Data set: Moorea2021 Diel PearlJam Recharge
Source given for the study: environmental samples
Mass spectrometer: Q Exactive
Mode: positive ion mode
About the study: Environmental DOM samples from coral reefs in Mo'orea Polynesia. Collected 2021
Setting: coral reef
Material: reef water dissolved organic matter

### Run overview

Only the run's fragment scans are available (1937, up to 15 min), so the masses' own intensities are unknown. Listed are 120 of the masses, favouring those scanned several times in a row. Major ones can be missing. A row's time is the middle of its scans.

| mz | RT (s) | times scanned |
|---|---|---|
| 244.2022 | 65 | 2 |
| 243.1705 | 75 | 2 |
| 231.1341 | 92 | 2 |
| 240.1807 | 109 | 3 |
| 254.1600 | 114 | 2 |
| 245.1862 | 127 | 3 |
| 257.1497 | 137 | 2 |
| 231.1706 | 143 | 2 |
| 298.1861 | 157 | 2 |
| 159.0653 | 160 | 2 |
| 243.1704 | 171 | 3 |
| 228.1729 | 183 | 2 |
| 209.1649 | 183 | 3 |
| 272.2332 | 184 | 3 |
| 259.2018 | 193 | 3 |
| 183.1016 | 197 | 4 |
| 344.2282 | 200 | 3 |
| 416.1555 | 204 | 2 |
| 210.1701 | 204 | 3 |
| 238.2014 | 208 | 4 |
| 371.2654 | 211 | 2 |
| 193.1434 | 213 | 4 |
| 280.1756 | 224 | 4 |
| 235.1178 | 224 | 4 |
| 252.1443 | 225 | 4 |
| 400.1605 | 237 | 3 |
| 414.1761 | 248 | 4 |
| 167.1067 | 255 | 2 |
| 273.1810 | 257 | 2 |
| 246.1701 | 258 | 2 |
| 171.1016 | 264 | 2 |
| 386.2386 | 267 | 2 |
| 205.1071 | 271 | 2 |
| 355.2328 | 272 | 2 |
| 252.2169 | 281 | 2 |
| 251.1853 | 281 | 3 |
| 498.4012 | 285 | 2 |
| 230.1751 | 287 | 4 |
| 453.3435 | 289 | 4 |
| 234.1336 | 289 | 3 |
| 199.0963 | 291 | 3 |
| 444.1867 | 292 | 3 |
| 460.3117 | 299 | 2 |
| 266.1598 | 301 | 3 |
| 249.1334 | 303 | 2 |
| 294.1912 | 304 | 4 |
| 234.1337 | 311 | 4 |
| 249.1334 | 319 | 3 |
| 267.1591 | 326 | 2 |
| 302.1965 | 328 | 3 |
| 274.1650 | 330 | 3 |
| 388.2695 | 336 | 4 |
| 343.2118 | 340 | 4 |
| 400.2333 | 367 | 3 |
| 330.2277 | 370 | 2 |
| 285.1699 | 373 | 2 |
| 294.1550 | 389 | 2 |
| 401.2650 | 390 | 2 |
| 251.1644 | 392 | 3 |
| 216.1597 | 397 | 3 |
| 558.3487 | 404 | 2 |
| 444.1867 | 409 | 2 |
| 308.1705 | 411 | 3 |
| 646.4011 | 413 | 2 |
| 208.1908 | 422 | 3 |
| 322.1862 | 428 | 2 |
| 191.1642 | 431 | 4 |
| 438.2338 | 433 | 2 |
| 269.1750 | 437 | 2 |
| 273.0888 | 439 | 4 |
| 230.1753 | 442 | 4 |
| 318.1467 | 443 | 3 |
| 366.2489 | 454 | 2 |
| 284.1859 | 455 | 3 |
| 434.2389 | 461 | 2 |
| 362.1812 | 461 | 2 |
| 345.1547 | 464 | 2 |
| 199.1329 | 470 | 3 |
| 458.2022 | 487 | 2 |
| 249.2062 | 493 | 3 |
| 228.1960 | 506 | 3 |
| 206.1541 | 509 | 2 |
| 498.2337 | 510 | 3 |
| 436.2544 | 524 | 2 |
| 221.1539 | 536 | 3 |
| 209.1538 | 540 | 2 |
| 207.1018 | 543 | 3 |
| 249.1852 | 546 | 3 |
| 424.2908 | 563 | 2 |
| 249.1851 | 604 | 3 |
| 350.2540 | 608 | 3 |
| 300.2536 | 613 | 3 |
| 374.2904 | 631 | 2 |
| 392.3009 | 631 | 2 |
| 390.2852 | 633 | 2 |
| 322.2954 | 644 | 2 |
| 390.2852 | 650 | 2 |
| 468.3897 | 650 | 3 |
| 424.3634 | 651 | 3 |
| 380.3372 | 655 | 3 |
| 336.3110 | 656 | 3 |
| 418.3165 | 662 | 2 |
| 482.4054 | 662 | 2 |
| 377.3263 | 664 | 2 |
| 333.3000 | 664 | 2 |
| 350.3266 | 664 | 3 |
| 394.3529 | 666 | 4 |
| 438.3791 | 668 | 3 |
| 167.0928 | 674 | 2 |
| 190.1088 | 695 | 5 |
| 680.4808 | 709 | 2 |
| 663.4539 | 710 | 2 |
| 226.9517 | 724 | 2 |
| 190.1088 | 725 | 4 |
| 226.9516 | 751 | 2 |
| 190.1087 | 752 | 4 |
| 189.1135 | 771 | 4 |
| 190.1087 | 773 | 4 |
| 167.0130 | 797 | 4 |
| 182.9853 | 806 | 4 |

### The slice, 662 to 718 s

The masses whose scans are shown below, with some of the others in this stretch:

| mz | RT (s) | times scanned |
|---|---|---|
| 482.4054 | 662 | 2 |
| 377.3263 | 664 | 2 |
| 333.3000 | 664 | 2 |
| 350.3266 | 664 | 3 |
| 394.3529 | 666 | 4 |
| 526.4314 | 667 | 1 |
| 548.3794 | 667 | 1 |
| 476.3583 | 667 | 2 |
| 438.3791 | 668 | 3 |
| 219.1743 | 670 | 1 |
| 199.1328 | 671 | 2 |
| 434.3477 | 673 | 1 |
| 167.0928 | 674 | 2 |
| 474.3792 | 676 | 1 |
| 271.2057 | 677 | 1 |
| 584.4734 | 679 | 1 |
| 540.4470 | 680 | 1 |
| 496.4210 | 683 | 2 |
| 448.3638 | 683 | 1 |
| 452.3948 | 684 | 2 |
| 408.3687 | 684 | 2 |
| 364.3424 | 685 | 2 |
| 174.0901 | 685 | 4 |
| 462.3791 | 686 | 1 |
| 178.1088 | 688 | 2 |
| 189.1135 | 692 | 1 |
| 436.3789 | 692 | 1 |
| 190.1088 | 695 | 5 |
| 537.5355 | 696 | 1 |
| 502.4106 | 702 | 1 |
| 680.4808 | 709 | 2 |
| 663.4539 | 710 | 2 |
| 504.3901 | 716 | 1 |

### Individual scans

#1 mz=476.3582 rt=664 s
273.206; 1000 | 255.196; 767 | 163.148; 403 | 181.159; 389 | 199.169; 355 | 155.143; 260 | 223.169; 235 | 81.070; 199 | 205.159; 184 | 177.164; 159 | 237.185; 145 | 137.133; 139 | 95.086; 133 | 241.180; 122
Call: Likely formula C25H46O7 ([M+NH4]+, ion C25H50NO7+).
Annotated peaks: 273.206 C15H29O4+; 255.196 C15H27O3+; 241.180 C14H25O3+; 237.185 C15H25O2+; 223.169 C14H23O2+; 205.159 C14H21O+; 199.169 C12H23O2+; 181.159 C12H21O+; 177.164 C13H21+; 163.148 C12H19+; 155.143 C10H19O+; 137.133 C10H17+; 95.086 C7H11+; 81.070 C6H9+

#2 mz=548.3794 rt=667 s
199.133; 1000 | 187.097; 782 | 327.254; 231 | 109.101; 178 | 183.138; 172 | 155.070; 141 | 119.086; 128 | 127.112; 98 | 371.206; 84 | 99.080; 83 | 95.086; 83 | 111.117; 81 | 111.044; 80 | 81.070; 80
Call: Best ion formula, uncertain: C28H54NO9+.
Annotated peaks: 327.254 C19H35O4+; 199.133 C11H19O3+; 187.097 C9H15O4+; 183.138 C11H19O2+; 155.070 C8H11O3+; 127.112 C8H15O+; 119.086 C9H11+; 111.117 C8H15+; 111.044 C6H7O2+; 109.101 C8H13+; 99.080 C6H11O+; 95.086 C7H11+; 81.070 C6H9+
Candidates for C28H50O9 [M+NH4]+, with the chance of each: CCC(C=C(C)C1CC(C)CC(O)C(C)(C)C2(O)OC(CC(OC)CC(=O)O1)CC(OC)C2OC)CO: 8%; CCC(C=C(C)C1CC(C)CC(O)C(C)(C)C(=O)C(OC)C(OC)CC(O)CC(OC)CC(=O)O1)CO: 6%; C=C1OC(C(C)=CC(CC)CO)CC(OC)CC(O)C(C)(C)C2(O)OC(CC(C)C1O)CC(OC)C2O: 5%; CCC(C=C(C)C1CC(OC)CC(O)C(C)(C)C2(O)OC(CC(C)C(C)C(=O)O1)CC(OC)C2O)CO: 3%; not listed: 78%

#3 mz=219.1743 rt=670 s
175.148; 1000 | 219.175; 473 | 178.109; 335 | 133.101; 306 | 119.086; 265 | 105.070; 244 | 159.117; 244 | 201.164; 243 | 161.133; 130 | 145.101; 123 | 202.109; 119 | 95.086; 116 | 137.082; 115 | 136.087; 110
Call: Composition C15H23O+; not identified further.
Annotated peaks: 219.175 C15H23O+ precursor; 201.164 C15H21+ (H2O lost); 175.148 C13H19+ (C2H4O lost); 161.133 C12H17+ (C3H6O lost); 159.117 C12H15+ (C3H8O lost); 145.101 C11H13+ (C4H10O lost); 133.101 C10H13+ (C5H10O lost); 119.086 C9H11+ (C6H12O lost); 105.070 C8H9+ (C7H14O lost); 95.086 C7H11+ (C8H12O lost)

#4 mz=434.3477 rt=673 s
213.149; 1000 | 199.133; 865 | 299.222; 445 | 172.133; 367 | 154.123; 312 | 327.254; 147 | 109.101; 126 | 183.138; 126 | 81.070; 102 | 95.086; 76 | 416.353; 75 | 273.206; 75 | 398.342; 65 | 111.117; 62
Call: Best ion formula, uncertain: C23H48NO6+. This scan alone may not settle the call.
Annotated peaks: 273.206 C15H29O4+ (C8H19NO2 lost); 213.149 C12H21O3+; 199.133 C11H19O3+; 183.138 C11H19O2+; 172.133 C9H18NO2+; 154.123 C9H16NO+; 111.117 C8H15+; 109.101 C8H13+; 95.086 C7H11+; 81.070 C6H9+

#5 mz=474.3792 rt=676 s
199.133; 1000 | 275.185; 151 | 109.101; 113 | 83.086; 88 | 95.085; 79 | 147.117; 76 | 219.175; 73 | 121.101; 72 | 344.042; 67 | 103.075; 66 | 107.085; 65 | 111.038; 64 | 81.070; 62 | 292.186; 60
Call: Likely formula C26H48O6 ([M+NH4]+, ion C26H52NO6+).
Annotated peaks: 275.185 C14H27O5+ (C12H25NO lost); 219.175 C15H23O+; 199.133 C11H19O3+; 147.117 C11H15+; 121.101 C9H13+; 109.101 C8H13+; 107.085 C8H11+; 103.075 C5H11O2+; 95.085 C7H11+; 83.086 C6H11+; 81.070 C6H9+

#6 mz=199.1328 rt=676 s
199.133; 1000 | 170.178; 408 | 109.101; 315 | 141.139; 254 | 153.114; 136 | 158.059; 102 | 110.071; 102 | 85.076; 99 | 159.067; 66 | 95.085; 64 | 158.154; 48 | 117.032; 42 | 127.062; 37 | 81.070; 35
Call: Best ion formula, uncertain: C11H19O3+.

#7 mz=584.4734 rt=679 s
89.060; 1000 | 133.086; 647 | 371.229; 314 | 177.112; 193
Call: Tentatively CCCCCCCCCCCCCCOCCOCCOCCOCCOCCOCCOCCOCCO or a related isomer (C30H62O9, [M+NH4]+). Likely class: Organooxygen compounds.
Annotated peaks: 371.229 C16H35O9+; 177.112 C8H17O4+; 133.086 C6H13O3+; 89.060 C4H9O2+

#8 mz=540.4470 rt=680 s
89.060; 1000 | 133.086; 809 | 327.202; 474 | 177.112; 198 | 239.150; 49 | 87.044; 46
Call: Tentatively CCCCCCCCCCCCCCOCCOCCOCCOCCOCCOCCOCCO or a related isomer (C28H58O8, [M+NH4]+). Likely class: Organooxygen compounds.
Annotated peaks: 327.202 C14H31O8+; 239.150 C10H23O6+; 87.044 C4H7O2+

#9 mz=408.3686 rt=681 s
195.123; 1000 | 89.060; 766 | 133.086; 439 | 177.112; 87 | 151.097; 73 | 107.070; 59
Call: Tentatively 2-[2-[2-(2-tetradecoxyethoxy)ethoxy]ethoxy]ethanol, CCCCCCCCCCCCCCOCCOCCOCCOCCO or a related isomer (C22H46O5, [M+NH4]+). Likely class: Organooxygen compounds.
Annotated peaks: 195.123 C8H19O5+; 151.097 C6H15O4+; 107.070 C4H11O3+

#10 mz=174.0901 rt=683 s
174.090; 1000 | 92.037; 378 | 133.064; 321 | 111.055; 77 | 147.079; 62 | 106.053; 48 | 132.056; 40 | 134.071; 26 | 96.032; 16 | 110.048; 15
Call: Mass differences fit HCN to 147.079. Low-mass fragments fit 132.056 C7H6N3+.

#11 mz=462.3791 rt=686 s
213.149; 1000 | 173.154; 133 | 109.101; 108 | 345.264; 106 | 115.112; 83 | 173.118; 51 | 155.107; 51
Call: Best ion formula, uncertain: C25H52NO6+.
Annotated peaks: 345.264 C19H37O5+ (C6H15NO lost); 213.149 C12H21O3+; 173.154 C10H21O2+; 173.118 C9H17O3+; 155.107 C9H15O2+; 115.112 C7H15O+; 109.101 C8H13+

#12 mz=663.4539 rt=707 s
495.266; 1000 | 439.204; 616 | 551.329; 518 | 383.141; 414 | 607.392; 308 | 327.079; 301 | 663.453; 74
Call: [M+H]+ of C42H63O4P, probably Tris(2,4-di-tert-butylphenyl)phosphate, CC(C)(C)c1ccc(OP(=O)(Oc2ccc(C(C)(C)C)cc2C(C)(C)C)Oc2ccc(C(C)(C)C)cc2C(C)(C)C)c(C(C)(C)C)c1. Likely class: Organic phosphoric acids and derivatives.
Annotated peaks: 663.453 C42H64O4P+ precursor; 607.392 C38H56O4P+ (C4H8 lost); 551.329 C34H48O4P+ (C8H16 lost); 495.266 C30H40O4P+ (C12H24 lost); 439.204 C26H32O4P+; 383.141 C22H24O4P+; 327.079 C18H16O4P+
Candidates for C42H63O4P [M+H]+, with the chance of each: Tris(2,4-di-tert-butylphenyl)phosphate, CC(C)(C)c1ccc(OP(=O)(Oc2ccc(C(C)(C)C)cc2C(C)(C)C)Oc2ccc(C(C)(C)C)cc2C(C)(C)C)c(C(C)(C)C)c1: 77%; tris(3,5-ditert-butylphenyl) phosphate, CC(C)(C)c1cc(OP(=O)(Oc2cc(C(C)(C)C)cc(C(C)(C)C)c2)Oc2cc(C(C)(C)C)cc(C(C)(C)C)c2)cc(C(C)(C)C)c1: 4%; not listed: 19%

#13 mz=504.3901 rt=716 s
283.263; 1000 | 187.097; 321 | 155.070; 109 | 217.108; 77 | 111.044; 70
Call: Composition C27H54NO7+; not identified further. Likely class: Fatty Acyls.
Annotated peaks: 283.263 C18H35O2+; 217.108 C10H17O5+; 187.097 C9H15O4+; 155.070 C8H11O3+; 111.044 C6H7O2+

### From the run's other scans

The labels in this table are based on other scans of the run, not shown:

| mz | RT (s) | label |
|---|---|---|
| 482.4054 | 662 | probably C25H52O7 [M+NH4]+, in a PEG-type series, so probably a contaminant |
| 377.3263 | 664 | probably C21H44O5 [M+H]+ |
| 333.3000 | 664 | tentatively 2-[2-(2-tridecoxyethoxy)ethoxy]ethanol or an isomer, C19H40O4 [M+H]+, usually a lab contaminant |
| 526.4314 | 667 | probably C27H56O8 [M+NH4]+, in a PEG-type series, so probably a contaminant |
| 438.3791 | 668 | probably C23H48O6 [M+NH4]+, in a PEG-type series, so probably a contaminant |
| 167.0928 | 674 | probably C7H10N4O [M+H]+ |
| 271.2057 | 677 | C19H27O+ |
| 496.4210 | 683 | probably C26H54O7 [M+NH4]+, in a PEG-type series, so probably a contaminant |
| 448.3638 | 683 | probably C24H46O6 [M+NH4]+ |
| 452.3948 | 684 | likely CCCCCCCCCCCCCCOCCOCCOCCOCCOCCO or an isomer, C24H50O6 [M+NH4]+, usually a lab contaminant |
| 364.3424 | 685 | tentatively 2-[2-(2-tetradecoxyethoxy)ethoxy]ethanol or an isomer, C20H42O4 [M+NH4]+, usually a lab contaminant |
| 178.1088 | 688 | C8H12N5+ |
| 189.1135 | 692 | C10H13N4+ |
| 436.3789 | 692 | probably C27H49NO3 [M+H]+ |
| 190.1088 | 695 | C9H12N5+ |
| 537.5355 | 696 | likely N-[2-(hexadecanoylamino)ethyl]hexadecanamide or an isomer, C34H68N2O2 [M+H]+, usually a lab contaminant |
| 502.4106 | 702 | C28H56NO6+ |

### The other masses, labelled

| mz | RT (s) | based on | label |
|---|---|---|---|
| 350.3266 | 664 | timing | probably [M+NH4]+ of the molecule that gives 333.3000 (tentatively 2-[2-(2-tridecoxyethoxy)ethoxy]ethanol or an isomer), usually a lab contaminant |
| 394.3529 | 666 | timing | probably [M+NH4]+ of the molecule that gives 377.3263 (C21H44O5) |
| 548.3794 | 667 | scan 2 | tentatively C28H54NO9+ |
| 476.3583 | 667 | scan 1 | probably C25H46O7 [M+NH4]+ |
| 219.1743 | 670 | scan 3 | C15H23O+ |
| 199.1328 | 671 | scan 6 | tentatively C11H19O3+ |
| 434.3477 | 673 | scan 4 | tentatively C23H48NO6+ |
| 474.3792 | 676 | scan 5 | probably C26H48O6 [M+NH4]+ |
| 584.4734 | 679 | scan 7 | tentatively CCCCCCCCCCCCCCOCCOCCOCCOCCOCCOCCOCCOCCO or an isomer, C30H62O9 [M+NH4]+, usually a lab contaminant |
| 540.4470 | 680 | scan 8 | tentatively CCCCCCCCCCCCCCOCCOCCOCCOCCOCCOCCOCCO or an isomer, C28H58O8 [M+NH4]+, usually a lab contaminant |
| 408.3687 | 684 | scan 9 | tentatively 2-[2-[2-(2-tetradecoxyethoxy)ethoxy]ethoxy]ethanol or an isomer, C22H46O5 [M+NH4]+, usually a lab contaminant |
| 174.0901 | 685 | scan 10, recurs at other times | unknown (perhaps background, or a peak's tail) |
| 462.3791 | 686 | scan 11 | tentatively C25H52NO6+ |
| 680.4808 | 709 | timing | probably [M+NH4]+ of the molecule that gives 663.4539 (likely Tris(2,4-di-tert-butylphenyl)phosphate), usually a lab contaminant |
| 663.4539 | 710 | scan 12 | likely Tris(2,4-di-tert-butylphenyl)phosphate, C42H63O4P [M+H]+, usually a lab contaminant |
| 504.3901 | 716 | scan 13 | C27H54NO7+ |

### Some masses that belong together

- At 664 s, 2 masses probably come from one molecule, C21H44O5: 377.3263 [M+H]+ and 394.3529 [M+NH4]+.
- At 664 s, 2 masses probably come from one molecule, tentatively 2-[2-(2-tridecoxyethoxy)ethoxy]ethanol or an isomer (C19H40O4), usually a lab contaminant: 333.3000 [M+H]+ and 350.3266 [M+NH4]+.
- At 710 s, 2 masses probably come from one molecule, likely Tris(2,4-di-tert-butylphenyl)phosphate (C42H63O4P), usually a lab contaminant: 663.4539 [M+H]+ and 680.4808 [M+NH4]+.